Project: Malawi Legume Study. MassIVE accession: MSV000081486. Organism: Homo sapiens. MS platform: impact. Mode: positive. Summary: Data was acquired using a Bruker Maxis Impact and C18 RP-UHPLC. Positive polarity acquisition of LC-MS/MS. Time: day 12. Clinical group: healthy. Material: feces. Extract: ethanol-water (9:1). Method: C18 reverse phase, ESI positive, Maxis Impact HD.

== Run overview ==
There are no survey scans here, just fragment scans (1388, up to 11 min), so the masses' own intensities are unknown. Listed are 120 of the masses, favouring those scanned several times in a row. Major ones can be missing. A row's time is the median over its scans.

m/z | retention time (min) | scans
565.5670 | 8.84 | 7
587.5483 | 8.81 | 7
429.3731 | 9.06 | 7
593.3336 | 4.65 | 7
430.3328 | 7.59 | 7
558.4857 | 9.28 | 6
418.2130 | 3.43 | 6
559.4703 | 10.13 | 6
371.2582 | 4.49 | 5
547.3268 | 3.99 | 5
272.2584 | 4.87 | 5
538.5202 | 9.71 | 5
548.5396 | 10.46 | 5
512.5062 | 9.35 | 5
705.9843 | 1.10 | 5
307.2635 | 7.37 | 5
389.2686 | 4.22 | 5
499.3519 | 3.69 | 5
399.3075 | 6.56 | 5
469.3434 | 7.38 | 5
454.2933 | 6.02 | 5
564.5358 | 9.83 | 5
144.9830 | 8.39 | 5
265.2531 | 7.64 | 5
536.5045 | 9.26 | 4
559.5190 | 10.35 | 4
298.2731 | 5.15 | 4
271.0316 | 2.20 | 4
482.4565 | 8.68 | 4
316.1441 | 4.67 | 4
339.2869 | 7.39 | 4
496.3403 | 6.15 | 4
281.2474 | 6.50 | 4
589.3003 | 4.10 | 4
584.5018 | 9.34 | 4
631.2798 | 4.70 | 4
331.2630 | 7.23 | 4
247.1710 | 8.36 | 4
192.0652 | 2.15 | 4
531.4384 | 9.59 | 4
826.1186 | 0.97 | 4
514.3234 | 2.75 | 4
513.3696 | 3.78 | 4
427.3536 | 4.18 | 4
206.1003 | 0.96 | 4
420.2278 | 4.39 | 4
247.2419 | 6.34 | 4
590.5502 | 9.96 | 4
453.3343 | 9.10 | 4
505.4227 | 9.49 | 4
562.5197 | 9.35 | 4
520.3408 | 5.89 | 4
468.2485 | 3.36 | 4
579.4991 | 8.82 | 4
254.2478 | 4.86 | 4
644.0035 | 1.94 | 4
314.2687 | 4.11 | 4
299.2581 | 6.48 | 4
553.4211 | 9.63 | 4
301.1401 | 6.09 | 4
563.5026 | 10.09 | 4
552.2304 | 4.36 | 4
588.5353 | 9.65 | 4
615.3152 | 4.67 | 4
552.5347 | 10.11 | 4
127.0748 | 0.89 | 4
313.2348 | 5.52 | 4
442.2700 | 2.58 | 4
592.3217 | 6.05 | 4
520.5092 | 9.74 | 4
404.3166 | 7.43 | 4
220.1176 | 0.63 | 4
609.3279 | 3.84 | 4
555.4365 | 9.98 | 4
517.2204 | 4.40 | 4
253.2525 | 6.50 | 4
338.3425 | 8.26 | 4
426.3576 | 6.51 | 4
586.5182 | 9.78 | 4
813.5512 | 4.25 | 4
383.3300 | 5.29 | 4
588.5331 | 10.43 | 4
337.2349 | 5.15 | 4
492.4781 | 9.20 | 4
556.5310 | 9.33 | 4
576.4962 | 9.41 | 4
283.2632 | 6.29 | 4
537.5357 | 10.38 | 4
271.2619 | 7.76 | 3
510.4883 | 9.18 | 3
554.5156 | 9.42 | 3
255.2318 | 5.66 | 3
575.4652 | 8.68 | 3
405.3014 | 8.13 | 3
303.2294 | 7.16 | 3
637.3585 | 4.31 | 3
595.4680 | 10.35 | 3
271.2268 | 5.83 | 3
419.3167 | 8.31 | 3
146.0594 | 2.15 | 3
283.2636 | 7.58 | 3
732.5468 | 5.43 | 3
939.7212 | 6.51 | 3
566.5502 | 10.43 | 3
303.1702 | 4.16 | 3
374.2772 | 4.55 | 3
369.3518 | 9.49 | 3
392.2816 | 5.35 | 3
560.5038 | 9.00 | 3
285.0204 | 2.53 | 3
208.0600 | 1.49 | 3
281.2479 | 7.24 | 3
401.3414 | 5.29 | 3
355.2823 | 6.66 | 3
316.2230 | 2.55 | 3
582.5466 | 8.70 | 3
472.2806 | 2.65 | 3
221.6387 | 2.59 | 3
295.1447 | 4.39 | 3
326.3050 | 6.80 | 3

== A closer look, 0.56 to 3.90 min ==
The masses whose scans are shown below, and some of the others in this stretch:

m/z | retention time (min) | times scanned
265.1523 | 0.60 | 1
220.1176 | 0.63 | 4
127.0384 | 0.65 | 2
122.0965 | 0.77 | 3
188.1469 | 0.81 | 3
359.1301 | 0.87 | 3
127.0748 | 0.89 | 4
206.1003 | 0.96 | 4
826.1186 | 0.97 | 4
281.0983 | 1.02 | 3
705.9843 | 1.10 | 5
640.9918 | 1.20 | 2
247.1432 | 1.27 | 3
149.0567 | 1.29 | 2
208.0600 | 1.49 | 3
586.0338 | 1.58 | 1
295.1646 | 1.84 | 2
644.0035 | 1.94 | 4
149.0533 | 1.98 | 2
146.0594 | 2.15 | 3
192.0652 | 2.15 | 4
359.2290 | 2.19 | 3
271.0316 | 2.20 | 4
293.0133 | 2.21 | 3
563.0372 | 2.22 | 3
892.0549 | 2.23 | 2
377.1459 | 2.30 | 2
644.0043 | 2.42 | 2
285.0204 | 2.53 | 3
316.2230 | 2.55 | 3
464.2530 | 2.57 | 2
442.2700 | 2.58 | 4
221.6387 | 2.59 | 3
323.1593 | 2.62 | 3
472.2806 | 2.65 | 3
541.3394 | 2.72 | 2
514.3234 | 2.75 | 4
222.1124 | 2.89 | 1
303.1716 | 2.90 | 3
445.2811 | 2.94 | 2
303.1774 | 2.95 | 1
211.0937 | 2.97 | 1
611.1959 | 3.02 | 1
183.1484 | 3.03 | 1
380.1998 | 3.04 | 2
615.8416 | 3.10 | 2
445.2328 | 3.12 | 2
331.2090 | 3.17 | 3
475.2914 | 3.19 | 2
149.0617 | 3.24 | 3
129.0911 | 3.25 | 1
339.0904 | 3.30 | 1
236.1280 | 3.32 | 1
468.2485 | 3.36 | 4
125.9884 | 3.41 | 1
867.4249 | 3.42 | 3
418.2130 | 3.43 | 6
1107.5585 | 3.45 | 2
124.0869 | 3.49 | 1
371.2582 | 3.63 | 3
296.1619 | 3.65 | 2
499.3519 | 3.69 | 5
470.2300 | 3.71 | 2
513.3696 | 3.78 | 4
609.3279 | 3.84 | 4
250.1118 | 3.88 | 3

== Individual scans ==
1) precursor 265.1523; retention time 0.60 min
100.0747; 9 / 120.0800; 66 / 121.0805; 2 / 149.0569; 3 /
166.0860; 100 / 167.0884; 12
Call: Low-mass fragments fit 120.0800 C8H10N+.

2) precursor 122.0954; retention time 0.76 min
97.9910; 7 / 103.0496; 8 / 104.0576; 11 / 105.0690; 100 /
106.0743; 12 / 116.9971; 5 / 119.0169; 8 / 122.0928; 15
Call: Mass differences fit NH3 to 105.0690. Low-mass fragments fit 105.0690 C8H9+.

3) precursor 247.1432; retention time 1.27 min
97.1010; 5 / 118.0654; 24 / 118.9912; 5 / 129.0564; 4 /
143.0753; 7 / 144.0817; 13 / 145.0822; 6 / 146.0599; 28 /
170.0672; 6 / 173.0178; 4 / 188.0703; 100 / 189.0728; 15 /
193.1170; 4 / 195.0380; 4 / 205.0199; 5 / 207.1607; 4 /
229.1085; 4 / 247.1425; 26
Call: Best ion formula, uncertain: C14H19N2O2+. This scan alone may not settle the call. (p = 0.76).
Peaks: 247.1425 C14H19N2O2+ (precursor); 188.0703 C11H10NO2+ (C3H9N lost); 146.0599 C9H8NO+; 118.0654 C8H8N+; 97.1010 C7H13+

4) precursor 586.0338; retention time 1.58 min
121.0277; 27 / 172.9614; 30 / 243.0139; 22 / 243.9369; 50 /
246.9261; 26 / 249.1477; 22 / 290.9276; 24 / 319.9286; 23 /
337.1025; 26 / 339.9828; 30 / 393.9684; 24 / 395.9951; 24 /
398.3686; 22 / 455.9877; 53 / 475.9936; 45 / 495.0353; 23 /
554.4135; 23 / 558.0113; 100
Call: Unknown.

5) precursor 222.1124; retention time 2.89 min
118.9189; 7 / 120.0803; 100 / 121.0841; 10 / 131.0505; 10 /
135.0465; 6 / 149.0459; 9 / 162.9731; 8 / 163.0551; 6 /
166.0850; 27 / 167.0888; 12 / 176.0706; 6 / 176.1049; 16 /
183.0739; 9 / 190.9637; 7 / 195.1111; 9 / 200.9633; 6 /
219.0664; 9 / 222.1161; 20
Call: Likely formula C12H15NO3 ([M+H]+, ion C12H16NO3+). (p = 0.98).
Peaks: 176.0706 C10H10NO2+ (C2H6O lost); 166.0850 C9H12NO2+ (C3H4O lost); 120.0803 C8H10N+
Ranked candidates for C12H15NO3 [M+H]+: 31% 3-phenyl-2-(propanoylamino)propanoic acid, CCC(=O)NC(Cc1ccccc1)C(=O)O; 69% none of these

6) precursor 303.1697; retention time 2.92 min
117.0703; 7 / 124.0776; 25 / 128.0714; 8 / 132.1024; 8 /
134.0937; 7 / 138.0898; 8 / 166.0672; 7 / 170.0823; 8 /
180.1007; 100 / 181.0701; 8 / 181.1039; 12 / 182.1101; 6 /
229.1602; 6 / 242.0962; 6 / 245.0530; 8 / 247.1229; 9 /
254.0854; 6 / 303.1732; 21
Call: Likely formula C17H22N2O3 ([M+H]+, ion C17H23N2O3+). This scan alone may not settle the call. (p = 0.75).
Peaks: 180.1007 C10H14NO2+; 132.1024 C6H14NO2+; 117.0703 C9H9+

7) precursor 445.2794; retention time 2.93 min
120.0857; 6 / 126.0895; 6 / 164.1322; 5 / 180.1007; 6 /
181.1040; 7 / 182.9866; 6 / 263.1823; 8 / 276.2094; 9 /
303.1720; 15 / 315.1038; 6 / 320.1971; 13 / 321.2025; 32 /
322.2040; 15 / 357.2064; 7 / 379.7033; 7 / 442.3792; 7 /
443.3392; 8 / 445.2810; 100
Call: Unassigned.

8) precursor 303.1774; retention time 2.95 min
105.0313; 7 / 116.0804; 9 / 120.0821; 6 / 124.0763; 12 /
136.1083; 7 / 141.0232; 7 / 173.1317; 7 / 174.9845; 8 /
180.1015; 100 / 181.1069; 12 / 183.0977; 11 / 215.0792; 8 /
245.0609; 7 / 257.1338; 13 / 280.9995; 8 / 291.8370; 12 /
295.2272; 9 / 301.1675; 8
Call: Mass differences fit C2H6O to 257.1338. Low-mass fragments fit 173.1317 C13H17+.

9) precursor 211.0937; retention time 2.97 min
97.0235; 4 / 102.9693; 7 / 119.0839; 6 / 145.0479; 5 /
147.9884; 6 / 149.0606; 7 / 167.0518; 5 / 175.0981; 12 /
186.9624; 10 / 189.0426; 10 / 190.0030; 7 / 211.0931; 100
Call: Composition C9H16NaO4+; not identified further. This ion alone may not settle the call.

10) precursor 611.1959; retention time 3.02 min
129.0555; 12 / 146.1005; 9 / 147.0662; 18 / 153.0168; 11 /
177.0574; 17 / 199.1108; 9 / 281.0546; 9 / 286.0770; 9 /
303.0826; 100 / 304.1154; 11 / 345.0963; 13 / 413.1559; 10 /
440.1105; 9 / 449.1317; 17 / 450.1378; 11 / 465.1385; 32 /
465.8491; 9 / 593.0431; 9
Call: Composition C28H35O15+; not identified further.

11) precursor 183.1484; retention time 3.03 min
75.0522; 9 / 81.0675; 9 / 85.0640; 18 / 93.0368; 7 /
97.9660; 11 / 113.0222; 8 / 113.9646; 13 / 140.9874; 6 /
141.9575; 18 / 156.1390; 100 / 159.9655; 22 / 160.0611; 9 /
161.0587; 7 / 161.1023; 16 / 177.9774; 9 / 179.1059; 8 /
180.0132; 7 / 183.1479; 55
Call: Composition C10H19N2O+; not identified further. This scan alone may not settle the call.

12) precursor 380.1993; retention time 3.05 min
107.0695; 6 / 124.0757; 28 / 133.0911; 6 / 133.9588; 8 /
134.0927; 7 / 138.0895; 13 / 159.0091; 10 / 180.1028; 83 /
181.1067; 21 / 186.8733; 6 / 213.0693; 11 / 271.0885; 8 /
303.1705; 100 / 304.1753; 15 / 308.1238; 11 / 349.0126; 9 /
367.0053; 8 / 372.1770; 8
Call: Low-mass fragments fit 124.0757 C7H10NO+, 107.0695 C4H11O3+.

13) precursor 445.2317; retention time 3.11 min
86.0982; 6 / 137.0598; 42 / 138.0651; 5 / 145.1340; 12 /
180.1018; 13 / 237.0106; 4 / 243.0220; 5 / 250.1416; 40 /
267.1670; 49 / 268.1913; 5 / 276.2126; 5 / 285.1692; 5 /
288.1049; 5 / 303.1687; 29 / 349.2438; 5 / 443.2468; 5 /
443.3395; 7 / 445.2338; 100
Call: Likely formula C24H32N2O6 ([M+H]+, ion C24H33N2O6+). This scan alone may not settle the call. (p = 0.73).
Peaks: 445.2338 C24H33N2O6+ (precursor); 303.1687 C17H23N2O3+; 285.1692 C15H25O5+; 180.1018 C10H14NO2+; 145.1340 C7H17N2O+; 137.0598 C8H9O2+
Ranked candidates for C24H32N2O6 [M+H]+: 35% JBIR-94, COc1cc(CCC(=O)NCCCCNC(=O)CCc2ccc(O)c(OC)c2)ccc1O; 65% none of these

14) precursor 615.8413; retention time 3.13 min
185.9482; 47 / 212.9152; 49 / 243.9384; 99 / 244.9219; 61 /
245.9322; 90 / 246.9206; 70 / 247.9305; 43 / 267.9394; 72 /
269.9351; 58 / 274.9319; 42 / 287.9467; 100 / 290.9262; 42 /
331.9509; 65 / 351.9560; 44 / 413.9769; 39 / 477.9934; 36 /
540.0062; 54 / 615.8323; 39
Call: Likely inorganic or metal-containing ion. (p = 0.65)

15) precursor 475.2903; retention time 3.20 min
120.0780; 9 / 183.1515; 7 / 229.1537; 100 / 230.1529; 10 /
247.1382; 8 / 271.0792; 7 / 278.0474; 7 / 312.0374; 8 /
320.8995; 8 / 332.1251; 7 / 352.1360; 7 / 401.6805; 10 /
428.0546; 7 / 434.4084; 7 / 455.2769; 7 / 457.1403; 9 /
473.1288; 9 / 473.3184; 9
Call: Best ion formula, uncertain: C25H39N4O5+. This scan alone may not settle the call. (p = 0.79).
Peaks: 230.1529 C15H20NO+; 229.1537 C11H21N2O3+

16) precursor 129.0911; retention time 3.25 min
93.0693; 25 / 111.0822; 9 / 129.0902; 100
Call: Likely formula C7H12O2 ([M+H]+, ion C7H13O2+). (p = 0.86).
Peaks: 129.0902 C7H13O2+ (precursor); 93.0693 C7H9+ (2 H2O lost)
Ranked candidates for C7H12O2 [M+H]+: 11% Cyclohexanecarboxylic acid, O=C(O)C1CCCCC1; 4% 5-propyloxolan-2-one, CCCC1CCC(=O)O1; 4% 2,6-Heptanedione, CC(=O)CCCC(C)=O; 81% none of these

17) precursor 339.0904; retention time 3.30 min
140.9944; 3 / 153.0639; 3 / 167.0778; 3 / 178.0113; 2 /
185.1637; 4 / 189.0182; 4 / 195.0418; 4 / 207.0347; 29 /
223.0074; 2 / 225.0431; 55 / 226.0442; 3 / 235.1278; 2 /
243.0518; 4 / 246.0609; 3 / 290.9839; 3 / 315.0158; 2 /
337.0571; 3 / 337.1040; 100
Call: Likely siloxane background ion. (p = 0.95)

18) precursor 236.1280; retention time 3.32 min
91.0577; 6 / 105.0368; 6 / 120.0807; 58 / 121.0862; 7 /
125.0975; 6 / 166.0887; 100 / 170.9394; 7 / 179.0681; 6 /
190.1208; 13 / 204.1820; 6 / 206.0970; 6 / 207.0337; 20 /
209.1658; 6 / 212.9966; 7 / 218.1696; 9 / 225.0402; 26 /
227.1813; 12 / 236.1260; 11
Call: Likely formula C13H17NO3 ([M+H]+, ion C13H18NO3+). Some main peaks are unassigned, so the spectrum may be mixed.

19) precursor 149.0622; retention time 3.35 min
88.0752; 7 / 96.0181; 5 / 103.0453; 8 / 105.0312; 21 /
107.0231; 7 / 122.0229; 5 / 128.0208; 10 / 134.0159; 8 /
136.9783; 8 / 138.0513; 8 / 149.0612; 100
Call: Low-mass fragments fit 88.0752 C4H10NO+.

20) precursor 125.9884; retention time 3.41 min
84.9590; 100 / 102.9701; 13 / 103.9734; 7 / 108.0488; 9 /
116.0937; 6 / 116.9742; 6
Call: Likely inorganic or metal-containing ion. (p = 0.80)

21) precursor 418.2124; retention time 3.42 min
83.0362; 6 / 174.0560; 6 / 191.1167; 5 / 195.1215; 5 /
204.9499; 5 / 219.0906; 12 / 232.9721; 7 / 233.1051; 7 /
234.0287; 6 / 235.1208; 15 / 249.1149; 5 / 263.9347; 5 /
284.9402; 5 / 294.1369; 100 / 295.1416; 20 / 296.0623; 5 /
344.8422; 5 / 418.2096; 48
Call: Best ion formula, uncertain: C25H28N3O3+. This scan alone may not settle the call.

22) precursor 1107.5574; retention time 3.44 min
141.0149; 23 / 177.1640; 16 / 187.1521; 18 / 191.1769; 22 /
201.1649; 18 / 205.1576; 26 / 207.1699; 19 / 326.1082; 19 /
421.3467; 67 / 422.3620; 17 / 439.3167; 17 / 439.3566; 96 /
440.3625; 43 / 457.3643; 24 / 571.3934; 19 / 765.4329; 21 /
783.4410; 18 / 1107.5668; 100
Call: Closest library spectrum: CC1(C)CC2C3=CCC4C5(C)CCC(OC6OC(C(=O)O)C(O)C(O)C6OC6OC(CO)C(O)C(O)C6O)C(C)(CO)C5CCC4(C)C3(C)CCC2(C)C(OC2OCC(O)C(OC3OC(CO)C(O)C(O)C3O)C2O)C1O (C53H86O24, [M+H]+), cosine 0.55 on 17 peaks; too weak to name it.

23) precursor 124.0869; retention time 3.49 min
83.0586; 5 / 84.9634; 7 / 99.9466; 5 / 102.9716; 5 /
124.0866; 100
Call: Best ion formula, uncertain: C6H10N3+.

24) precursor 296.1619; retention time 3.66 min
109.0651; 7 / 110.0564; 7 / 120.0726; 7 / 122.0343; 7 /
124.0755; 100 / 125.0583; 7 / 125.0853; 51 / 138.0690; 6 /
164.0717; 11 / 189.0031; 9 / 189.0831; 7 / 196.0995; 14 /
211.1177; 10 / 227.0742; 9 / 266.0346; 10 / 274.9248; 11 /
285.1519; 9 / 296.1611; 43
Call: Best ion formula, uncertain: C17H23NNaO2+. (p = 0.66).
Peaks: 296.1611 C17H23NNaO2+ (precursor); 125.0583 C7H9O2+; 124.0755 C7H10NO+; 110.0564 C4H9NNaO+; 109.0651 C7H9O+
Ranked candidates for C17H23NO2 [M+Na]+: 26% Tilidine, CCOC(=O)C1(c2ccccc2)CCC=CC1N(C)C; 74% none of these

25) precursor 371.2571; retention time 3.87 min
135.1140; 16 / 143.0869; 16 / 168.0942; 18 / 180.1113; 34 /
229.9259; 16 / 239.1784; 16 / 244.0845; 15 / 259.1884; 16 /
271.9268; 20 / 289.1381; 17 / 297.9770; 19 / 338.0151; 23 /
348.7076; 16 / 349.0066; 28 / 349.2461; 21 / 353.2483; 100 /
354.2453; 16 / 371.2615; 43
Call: Composition C24H35O3+; not identified further. This scan alone may not settle the call. Some main peaks are unassigned, so the spectrum may be mixed.

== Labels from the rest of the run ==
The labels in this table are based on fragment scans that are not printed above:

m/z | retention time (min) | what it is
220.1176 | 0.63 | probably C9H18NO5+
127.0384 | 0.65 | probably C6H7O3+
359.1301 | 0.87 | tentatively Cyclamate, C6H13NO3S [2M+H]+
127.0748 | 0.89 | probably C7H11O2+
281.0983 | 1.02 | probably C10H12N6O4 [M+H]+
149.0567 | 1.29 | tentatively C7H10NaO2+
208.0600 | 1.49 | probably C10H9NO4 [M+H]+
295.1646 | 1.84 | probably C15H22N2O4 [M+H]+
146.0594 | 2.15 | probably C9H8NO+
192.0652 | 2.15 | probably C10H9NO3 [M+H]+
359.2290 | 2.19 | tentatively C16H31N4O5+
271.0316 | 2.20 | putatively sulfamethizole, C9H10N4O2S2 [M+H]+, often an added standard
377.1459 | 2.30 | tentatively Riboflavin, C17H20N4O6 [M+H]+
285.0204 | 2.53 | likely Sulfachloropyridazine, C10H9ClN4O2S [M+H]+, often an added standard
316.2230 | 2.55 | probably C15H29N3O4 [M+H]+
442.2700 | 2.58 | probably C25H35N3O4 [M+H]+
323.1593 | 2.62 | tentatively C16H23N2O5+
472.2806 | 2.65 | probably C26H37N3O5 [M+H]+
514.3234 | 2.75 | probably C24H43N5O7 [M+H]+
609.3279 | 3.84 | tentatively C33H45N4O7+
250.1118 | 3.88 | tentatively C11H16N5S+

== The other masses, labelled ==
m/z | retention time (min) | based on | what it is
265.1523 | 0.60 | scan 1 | unlabelled
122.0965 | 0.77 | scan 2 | unlabelled
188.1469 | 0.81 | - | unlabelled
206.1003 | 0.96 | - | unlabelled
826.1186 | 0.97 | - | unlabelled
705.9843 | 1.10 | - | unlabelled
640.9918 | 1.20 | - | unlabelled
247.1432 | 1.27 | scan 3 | tentatively C14H19N2O2+
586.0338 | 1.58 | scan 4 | unlabelled
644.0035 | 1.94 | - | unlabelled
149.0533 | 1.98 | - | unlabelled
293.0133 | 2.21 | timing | probably [M+Na]+ of the molecule that gives 271.0316 (putatively sulfamethizole), often an added standard
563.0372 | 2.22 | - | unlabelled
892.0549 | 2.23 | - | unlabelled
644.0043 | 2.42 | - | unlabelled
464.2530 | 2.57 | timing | probably [M+Na]+ of the molecule that gives 442.2700 (C25H35N3O4)
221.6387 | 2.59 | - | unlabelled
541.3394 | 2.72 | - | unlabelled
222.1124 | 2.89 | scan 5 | probably C12H15NO3 [M+H]+
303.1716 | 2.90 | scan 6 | probably C17H22N2O3 [M+H]+
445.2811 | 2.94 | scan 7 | unlabelled
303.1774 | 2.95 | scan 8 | unlabelled
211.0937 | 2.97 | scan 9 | probably C9H16NaO4+
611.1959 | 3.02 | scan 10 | probably C28H35O15+
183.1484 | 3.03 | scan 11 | probably C10H19N2O+
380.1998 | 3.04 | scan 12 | unlabelled
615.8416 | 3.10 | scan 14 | probably an inorganic or metal-containing ion
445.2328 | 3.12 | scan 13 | probably C24H32N2O6 [M+H]+
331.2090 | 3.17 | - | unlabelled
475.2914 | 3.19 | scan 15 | tentatively C25H39N4O5+
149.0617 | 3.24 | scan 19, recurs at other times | unlabelled (perhaps background, or a peak's tail)
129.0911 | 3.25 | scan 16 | probably C7H12O2 [M+H]+
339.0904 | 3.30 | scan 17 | probably a siloxane background ion
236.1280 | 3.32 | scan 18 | probably C13H17NO3 [M+H]+ (the spectrum may be mixed)
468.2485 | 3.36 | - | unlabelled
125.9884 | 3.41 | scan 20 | probably an inorganic or metal-containing ion
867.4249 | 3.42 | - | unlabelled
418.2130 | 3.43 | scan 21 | tentatively C25H28N3O3+
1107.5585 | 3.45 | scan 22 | unlabelled
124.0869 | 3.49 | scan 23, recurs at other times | tentatively C6H10N3+ (perhaps background, or a peak's tail)
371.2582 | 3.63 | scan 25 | probably C24H35O3+ (the spectrum may be mixed)
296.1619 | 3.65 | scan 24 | tentatively C17H23NNaO2+
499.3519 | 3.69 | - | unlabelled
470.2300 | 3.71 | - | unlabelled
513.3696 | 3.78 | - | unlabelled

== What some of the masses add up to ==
- At 2.20 min, 2 masses probably come from one molecule, putatively sulfamethizole (C9H10N4O2S2), often an added standard: 271.0316 [M+H]+ and 293.0133 [M+Na]+.
- At 2.58 min, 2 masses probably come from one molecule, C25H35N3O4: 442.2700 [M+H]+ and 464.2530 [M+Na]+.